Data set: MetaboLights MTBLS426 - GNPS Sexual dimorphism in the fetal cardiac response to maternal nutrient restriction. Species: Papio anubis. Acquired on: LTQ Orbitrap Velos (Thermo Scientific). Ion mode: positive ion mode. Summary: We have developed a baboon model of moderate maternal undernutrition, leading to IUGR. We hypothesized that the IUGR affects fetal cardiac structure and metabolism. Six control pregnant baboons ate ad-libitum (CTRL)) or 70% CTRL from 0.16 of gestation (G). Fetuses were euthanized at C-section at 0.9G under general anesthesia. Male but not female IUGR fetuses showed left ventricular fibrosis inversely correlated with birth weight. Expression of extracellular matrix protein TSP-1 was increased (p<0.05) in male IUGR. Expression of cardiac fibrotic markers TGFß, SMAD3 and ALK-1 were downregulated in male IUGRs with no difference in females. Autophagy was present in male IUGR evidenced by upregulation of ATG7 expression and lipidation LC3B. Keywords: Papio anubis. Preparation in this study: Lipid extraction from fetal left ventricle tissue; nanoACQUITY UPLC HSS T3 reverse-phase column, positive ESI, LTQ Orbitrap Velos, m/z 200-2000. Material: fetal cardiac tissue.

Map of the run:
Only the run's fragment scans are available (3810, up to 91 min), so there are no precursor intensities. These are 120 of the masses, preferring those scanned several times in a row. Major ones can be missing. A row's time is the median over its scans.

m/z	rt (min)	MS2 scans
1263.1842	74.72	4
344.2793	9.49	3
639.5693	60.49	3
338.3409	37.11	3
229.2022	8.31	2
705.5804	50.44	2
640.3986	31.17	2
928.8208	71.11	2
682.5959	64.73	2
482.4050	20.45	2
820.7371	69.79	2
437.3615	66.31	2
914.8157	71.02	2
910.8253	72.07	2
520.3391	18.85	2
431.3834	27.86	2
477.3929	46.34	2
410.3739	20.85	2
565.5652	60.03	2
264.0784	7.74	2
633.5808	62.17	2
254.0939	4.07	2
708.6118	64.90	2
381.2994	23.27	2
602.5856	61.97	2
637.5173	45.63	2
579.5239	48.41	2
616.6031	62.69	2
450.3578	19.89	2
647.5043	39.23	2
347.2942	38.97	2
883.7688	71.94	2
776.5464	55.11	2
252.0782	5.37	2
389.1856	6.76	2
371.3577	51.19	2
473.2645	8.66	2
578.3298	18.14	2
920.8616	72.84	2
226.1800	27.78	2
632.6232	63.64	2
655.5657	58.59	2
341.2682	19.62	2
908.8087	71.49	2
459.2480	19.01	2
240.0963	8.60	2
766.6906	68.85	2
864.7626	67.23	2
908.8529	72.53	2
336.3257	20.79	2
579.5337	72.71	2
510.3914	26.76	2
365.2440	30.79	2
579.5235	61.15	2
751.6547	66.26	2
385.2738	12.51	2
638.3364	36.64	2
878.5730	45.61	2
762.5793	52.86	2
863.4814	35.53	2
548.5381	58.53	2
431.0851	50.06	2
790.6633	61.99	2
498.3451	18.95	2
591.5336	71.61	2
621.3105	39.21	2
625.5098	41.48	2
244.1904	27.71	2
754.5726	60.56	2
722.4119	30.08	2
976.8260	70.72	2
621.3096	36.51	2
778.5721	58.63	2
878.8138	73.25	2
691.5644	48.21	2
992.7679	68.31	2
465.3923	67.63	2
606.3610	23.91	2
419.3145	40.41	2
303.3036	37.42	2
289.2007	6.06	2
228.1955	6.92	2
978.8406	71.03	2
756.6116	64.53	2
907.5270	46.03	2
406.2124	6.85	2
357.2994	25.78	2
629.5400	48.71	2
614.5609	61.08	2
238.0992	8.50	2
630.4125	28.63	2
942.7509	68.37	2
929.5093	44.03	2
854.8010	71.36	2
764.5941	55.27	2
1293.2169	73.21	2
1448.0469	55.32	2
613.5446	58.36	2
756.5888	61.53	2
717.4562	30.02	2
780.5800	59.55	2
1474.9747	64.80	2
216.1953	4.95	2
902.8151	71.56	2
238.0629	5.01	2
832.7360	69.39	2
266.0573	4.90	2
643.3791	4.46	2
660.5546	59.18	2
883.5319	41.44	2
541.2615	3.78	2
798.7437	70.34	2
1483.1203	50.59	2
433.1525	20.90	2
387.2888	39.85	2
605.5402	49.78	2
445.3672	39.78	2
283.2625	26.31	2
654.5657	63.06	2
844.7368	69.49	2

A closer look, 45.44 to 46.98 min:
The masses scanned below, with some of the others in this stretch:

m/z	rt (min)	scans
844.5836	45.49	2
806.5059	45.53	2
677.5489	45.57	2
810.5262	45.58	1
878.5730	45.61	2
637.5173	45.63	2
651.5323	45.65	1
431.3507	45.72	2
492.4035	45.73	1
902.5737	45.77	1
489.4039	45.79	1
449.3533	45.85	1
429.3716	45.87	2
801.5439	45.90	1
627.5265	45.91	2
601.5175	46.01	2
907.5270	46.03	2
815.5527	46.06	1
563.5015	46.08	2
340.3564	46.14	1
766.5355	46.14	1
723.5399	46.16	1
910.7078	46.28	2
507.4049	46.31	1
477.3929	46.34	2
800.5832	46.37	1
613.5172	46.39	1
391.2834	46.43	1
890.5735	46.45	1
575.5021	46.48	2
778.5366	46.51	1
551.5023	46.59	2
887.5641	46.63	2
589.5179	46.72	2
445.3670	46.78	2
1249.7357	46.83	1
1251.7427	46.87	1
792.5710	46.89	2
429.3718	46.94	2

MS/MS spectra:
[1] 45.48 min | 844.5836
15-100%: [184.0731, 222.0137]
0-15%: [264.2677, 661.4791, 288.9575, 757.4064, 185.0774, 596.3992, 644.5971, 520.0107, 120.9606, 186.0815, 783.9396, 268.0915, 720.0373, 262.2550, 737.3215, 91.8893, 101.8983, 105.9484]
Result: Best ion formula, uncertain: C49H83NO8P+. Estimated probability 0.80. Likely class: Glycerophospholipids.
Fragment ions:
184.0731 C5H15NO4P+
264.2677 C18H34N+
644.5971 C42H78NO3+

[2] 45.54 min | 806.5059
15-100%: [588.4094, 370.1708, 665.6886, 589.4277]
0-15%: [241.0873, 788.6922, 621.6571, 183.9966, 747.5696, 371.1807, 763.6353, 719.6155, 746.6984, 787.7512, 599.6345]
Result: C48H69N3NaO6+; most likely C48H69N3O6 as [M+Na]+. No structure assigned. Estimated probability 0.75. Likely class: Benzene and substituted derivatives. This scan alone may not settle the call.
Fragment ions:
183.9966 C3H3N3NaO5+

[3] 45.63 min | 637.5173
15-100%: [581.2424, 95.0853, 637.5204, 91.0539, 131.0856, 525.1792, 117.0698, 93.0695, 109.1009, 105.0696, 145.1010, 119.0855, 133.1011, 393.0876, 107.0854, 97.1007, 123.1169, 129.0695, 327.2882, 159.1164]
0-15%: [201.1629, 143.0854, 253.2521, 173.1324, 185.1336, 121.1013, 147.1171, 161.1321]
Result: Best ion formula, uncertain: C42H69O4+. Estimated probability 0.58.
Fragment ions:
91.0539 C7H7+
93.0695 C7H9+
95.0853 C7H11+
97.1007 C7H13+
105.0696 C8H9+
107.0854 C8H11+
109.1009 C8H13+
117.0698 C9H9+
119.0855 C9H11+
121.1013 C9H13+
123.1169 C9H15+
129.0695 C10H9+
131.0856 C10H11+
133.1011 C10H13+
143.0854 C11H11+
145.1010 C11H13+
147.1171 C11H15+
159.1164 C12H15+
161.1321 C12H17+
173.1324 C13H17+
201.1629 C15H21+
253.2521 C17H33O+
327.2882 C20H39O3+
637.5204 C42H69O4+ precursor

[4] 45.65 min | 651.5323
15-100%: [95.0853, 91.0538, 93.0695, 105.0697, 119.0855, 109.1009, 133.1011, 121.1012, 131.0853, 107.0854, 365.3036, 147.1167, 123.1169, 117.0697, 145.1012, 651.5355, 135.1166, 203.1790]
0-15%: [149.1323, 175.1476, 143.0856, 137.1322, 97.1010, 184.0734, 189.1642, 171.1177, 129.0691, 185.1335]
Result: C43H71O4+; most likely C43H72O5 as [M+H-H2O]+. No structure assigned. Estimated probability 0.92. Likely class: Glycerolipids.
Fragment ions:
91.0538 C7H7+
93.0695 C7H9+
95.0853 C7H11+
97.1010 C7H13+
105.0697 C8H9+
107.0854 C8H11+
109.1009 C8H13+
117.0697 C9H9+
119.0855 C9H11+
121.1012 C9H13+
123.1169 C9H15+
129.0691 C10H9+
131.0853 C10H11+
133.1011 C10H13+
135.1166 C10H15+
137.1322 C10H17+
143.0856 C11H11+
145.1012 C11H13+
147.1167 C11H15+
149.1323 C11H17+
171.1177 C13H15+
175.1476 C13H19+
189.1642 C14H21+
203.1790 C15H23+
365.3036 C23H41O3+
651.5355 C43H71O4+ precursor

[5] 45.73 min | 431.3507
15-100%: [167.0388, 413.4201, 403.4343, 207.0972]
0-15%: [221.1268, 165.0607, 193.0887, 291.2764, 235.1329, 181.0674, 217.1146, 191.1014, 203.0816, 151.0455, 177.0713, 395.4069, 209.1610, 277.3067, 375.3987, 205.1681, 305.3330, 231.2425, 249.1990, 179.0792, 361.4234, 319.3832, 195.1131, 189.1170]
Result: Ion formula C28H47O3+; adduct and structure open. This scan alone may not settle the call. Some main peaks are unassigned, so the spectrum may be mixed.

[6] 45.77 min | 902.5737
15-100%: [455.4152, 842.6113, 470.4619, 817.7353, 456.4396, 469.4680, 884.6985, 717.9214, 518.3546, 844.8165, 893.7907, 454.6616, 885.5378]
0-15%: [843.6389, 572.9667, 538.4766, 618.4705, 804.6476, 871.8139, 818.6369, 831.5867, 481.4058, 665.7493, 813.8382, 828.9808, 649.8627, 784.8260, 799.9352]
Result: Best ion formula, uncertain: C47H85NO13P+. Another ion of the same compound would help confirm this.

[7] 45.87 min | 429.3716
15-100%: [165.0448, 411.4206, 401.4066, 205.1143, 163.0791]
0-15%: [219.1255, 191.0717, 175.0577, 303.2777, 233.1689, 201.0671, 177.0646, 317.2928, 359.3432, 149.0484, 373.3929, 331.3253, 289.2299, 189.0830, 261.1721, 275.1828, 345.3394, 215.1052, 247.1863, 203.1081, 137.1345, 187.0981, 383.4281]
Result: Ion formula C29H49O2+; adduct and structure open. This scan alone may not settle the call. Some main peaks are unassigned, so the spectrum may be mixed.

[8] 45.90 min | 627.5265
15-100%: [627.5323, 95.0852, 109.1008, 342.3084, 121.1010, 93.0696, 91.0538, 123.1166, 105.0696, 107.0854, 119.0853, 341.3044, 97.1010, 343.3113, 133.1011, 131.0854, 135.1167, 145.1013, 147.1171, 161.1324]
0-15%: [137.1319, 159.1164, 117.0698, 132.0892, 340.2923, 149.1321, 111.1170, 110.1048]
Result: By mass alone: 161.1324 C12H17+, 159.1164 C12H15+, 149.1321 C11H17+, 147.1171 C11H15+, 145.1013 C11H13+, 137.1319 C10H17+, 135.1167 C10H15+, 133.1011 C10H13+, 131.0854 C10H11+, 123.1166 C9H15+, 121.1010 C9H13+, 119.0853 C9H11+, 117.0698 C9H9+, 111.1170 C8H15+, 109.1008 C8H13+, 107.0854 C8H11+, 105.0696 C8H9+, 97.1010 C7H13+, 95.0852 C7H11+, 93.0696 C7H9+, 91.0538 C7H7+.

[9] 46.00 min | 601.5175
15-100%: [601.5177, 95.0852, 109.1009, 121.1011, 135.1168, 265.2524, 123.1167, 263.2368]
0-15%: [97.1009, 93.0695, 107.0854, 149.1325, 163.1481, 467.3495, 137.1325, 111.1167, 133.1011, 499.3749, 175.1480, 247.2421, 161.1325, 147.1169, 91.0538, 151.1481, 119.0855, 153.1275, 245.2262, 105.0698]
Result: C39H69O4+; most likely C39H70O5 as [M+H-H2O]+. No structure assigned. Estimated probability 0.83.
Fragment ions:
91.0538 C7H7+
93.0695 C7H9+
95.0852 C7H11+
97.1009 C7H13+
105.0698 C8H9+
107.0854 C8H11+
109.1009 C8H13+
111.1167 C8H15+
119.0855 C9H11+
121.1011 C9H13+
123.1167 C9H15+
133.1011 C10H13+
135.1168 C10H15+
137.1325 C10H17+
147.1169 C11H15+
149.1325 C11H17+
151.1481 C11H19+
153.1275 C10H17O+
161.1325 C12H17+
163.1481 C12H19+
175.1480 C13H19+
245.2262 C18H29+
247.2421 C18H31+
263.2368 C18H31O+
265.2524 C18H33O+
601.5177 C39H69O4+ precursor

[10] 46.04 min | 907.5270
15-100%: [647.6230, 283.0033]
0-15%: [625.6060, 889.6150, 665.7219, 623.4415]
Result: Ion formula C47H81NaO13P+; adduct and structure open. This scan alone may not settle the call. Some main peaks are unassigned, so the spectrum may be mixed.

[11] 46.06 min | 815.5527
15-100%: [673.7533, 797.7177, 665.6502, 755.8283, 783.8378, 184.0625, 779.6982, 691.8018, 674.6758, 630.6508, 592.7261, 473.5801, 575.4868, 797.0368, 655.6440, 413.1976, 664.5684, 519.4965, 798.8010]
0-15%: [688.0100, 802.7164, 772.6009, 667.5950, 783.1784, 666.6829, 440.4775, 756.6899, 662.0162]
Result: Best ion formula, uncertain: C43H80N2O10P+. Some main peaks are unassigned, so the spectrum may be mixed.

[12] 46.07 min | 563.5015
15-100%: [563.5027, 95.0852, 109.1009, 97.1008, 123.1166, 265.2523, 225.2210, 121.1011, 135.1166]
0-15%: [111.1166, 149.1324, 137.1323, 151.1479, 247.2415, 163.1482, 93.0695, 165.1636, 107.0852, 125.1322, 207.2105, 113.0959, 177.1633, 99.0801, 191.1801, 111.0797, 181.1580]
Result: C36H67O4+; most likely C36H68O5 as [M+H-H2O]+. No structure assigned. Estimated probability 0.88. Likely class: Glycerolipids.
Fragment ions:
93.0695 C7H9+
95.0852 C7H11+
97.1008 C7H13+
107.0852 C8H11+
109.1009 C8H13+
111.1166 C8H15+
113.0959 C7H13O+
121.1011 C9H13+
123.1166 C9H15+
125.1322 C9H17+
135.1166 C10H15+
137.1323 C10H17+
149.1324 C11H17+
151.1479 C11H19+
163.1482 C12H19+
165.1636 C12H21+
207.2105 C15H27+
225.2210 C15H29O+
247.2415 C18H31+
265.2523 C18H33O+
563.5027 C36H67O4+ precursor

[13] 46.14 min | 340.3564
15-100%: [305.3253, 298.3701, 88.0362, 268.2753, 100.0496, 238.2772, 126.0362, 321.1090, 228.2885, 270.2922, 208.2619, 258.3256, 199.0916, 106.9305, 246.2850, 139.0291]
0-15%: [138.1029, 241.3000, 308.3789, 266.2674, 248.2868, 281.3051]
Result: Best ion formula, uncertain: C22H46NO+. This scan alone may not settle the call.

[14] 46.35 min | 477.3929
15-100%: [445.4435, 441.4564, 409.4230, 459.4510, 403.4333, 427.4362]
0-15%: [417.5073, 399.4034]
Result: Ion formula C30H53O4+; adduct and structure open. This scan alone may not settle the call. Some main peaks are unassigned, so the spectrum may be mixed.

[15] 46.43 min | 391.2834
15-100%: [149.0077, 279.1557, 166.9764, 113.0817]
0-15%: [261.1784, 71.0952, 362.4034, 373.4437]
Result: Best ion formula, uncertain: C24H39O4+. Some main peaks are unassigned, so the spectrum may be mixed.

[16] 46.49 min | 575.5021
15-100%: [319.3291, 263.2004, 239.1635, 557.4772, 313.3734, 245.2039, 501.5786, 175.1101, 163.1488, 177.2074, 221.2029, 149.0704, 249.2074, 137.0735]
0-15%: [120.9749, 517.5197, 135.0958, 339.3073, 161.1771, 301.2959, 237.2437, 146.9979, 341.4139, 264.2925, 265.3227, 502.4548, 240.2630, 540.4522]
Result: Ion formula C37H67O4+; adduct and structure open. This scan alone may not settle the call. Some main peaks are unassigned, so the spectrum may be mixed.

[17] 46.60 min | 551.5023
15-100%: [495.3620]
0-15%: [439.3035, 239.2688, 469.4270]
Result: Best ion formula, uncertain: C35H67O4+. Some main peaks are unassigned, so the spectrum may be mixed.

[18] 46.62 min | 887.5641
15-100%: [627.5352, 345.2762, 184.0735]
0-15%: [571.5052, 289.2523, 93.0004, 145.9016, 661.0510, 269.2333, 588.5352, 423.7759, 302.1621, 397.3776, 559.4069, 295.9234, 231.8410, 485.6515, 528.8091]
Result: C47H84O13P+; most likely C47H83O13P as [M+H]+. No structure assigned. Estimated probability 0.74. Likely class: Glycerophospholipids.
Fragment ions:
289.2523 C20H33O+
571.5052 C38H67O3+
627.5352 C41H71O4+

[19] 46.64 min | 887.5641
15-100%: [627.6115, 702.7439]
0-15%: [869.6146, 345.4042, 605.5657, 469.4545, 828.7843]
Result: Best ion formula, uncertain: C47H84O13P+. This scan alone may not settle the call.

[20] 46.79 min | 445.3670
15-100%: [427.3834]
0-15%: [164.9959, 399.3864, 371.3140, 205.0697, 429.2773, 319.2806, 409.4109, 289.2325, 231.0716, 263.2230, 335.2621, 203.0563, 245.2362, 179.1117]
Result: Ion formula C29H49O3+; adduct and structure open. This scan alone may not settle the call. Some main peaks are unassigned, so the spectrum may be mixed.

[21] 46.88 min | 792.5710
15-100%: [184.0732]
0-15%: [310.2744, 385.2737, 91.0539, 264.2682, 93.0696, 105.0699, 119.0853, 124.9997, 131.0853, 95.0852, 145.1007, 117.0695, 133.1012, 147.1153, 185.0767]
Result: Best ion formula, uncertain: C42H83NO10P+. This scan alone may not settle the call. Estimated probability 0.67.
Fragment ions:
91.0539 C7H7+
93.0696 C7H9+
95.0852 C7H11+
105.0699 C8H9+
119.0853 C9H11+
124.9997 C2H6O4P+
131.0853 C10H11+
184.0732 C5H15NO4P+
264.2682 C18H34N+
310.2744 C19H36NO2+
385.2737 C25H37O3+

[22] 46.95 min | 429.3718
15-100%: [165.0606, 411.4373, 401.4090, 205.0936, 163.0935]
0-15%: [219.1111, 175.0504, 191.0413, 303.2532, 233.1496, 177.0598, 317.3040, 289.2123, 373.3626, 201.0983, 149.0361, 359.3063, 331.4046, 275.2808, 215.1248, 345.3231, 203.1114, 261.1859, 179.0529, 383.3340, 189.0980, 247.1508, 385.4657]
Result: Ion formula C29H49O2+; adduct and structure open. This scan alone may not settle the call. Some main peaks are unassigned, so the spectrum may be mixed.

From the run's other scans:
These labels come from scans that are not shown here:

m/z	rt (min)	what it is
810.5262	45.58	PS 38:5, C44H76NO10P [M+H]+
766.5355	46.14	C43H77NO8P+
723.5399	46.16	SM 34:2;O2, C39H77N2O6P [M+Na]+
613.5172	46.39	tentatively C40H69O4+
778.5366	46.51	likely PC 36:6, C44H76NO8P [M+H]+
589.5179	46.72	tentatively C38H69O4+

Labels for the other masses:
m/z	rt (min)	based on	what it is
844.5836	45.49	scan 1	tentatively C49H83NO8P+
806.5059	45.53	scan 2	probably C48H69N3O6 [M+Na]+
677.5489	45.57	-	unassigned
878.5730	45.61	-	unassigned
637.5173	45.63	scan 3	tentatively C42H69O4+
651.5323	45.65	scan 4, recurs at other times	probably C43H72O5 [M+H-H2O]+ (perhaps background, or a peak's tail)
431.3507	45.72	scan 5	probably C28H47O3+ (the spectrum may be mixed)
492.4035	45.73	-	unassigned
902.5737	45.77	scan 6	tentatively C47H85NO13P+
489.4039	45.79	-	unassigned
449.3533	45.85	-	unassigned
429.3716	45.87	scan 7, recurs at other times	probably C29H49O2+ (the spectrum may be mixed) (perhaps background, or a peak's tail)
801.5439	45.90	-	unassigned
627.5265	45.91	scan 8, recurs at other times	unassigned (perhaps background, or a peak's tail)
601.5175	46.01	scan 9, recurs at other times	probably C39H70O5 [M+H-H2O]+ (perhaps background, or a peak's tail)
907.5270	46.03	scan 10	probably C47H81NaO13P+ (the spectrum may be mixed)
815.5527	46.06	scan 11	tentatively C43H80N2O10P+ (the spectrum may be mixed)
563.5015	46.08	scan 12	probably C36H68O5 [M+H-H2O]+
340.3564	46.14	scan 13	tentatively C22H46NO+
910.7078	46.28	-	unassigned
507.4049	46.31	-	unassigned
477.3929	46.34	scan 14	probably C30H53O4+ (the spectrum may be mixed)
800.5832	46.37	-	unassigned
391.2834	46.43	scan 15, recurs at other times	tentatively C24H39O4+ (the spectrum may be mixed) (perhaps background, or a peak's tail)
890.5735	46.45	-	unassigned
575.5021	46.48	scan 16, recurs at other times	probably C37H67O4+ (the spectrum may be mixed) (perhaps background, or a peak's tail)
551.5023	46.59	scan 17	tentatively C35H67O4+ (the spectrum may be mixed)
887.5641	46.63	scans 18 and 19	probably C47H83O13P [M+H]+
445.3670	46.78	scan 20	probably C29H49O3+ (the spectrum may be mixed)
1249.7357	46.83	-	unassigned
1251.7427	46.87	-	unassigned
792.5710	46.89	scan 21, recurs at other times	tentatively C42H83NO10P+ (perhaps background, or a peak's tail)
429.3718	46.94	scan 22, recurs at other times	probably C29H49O2+ (the spectrum may be mixed) (perhaps background, or a peak's tail)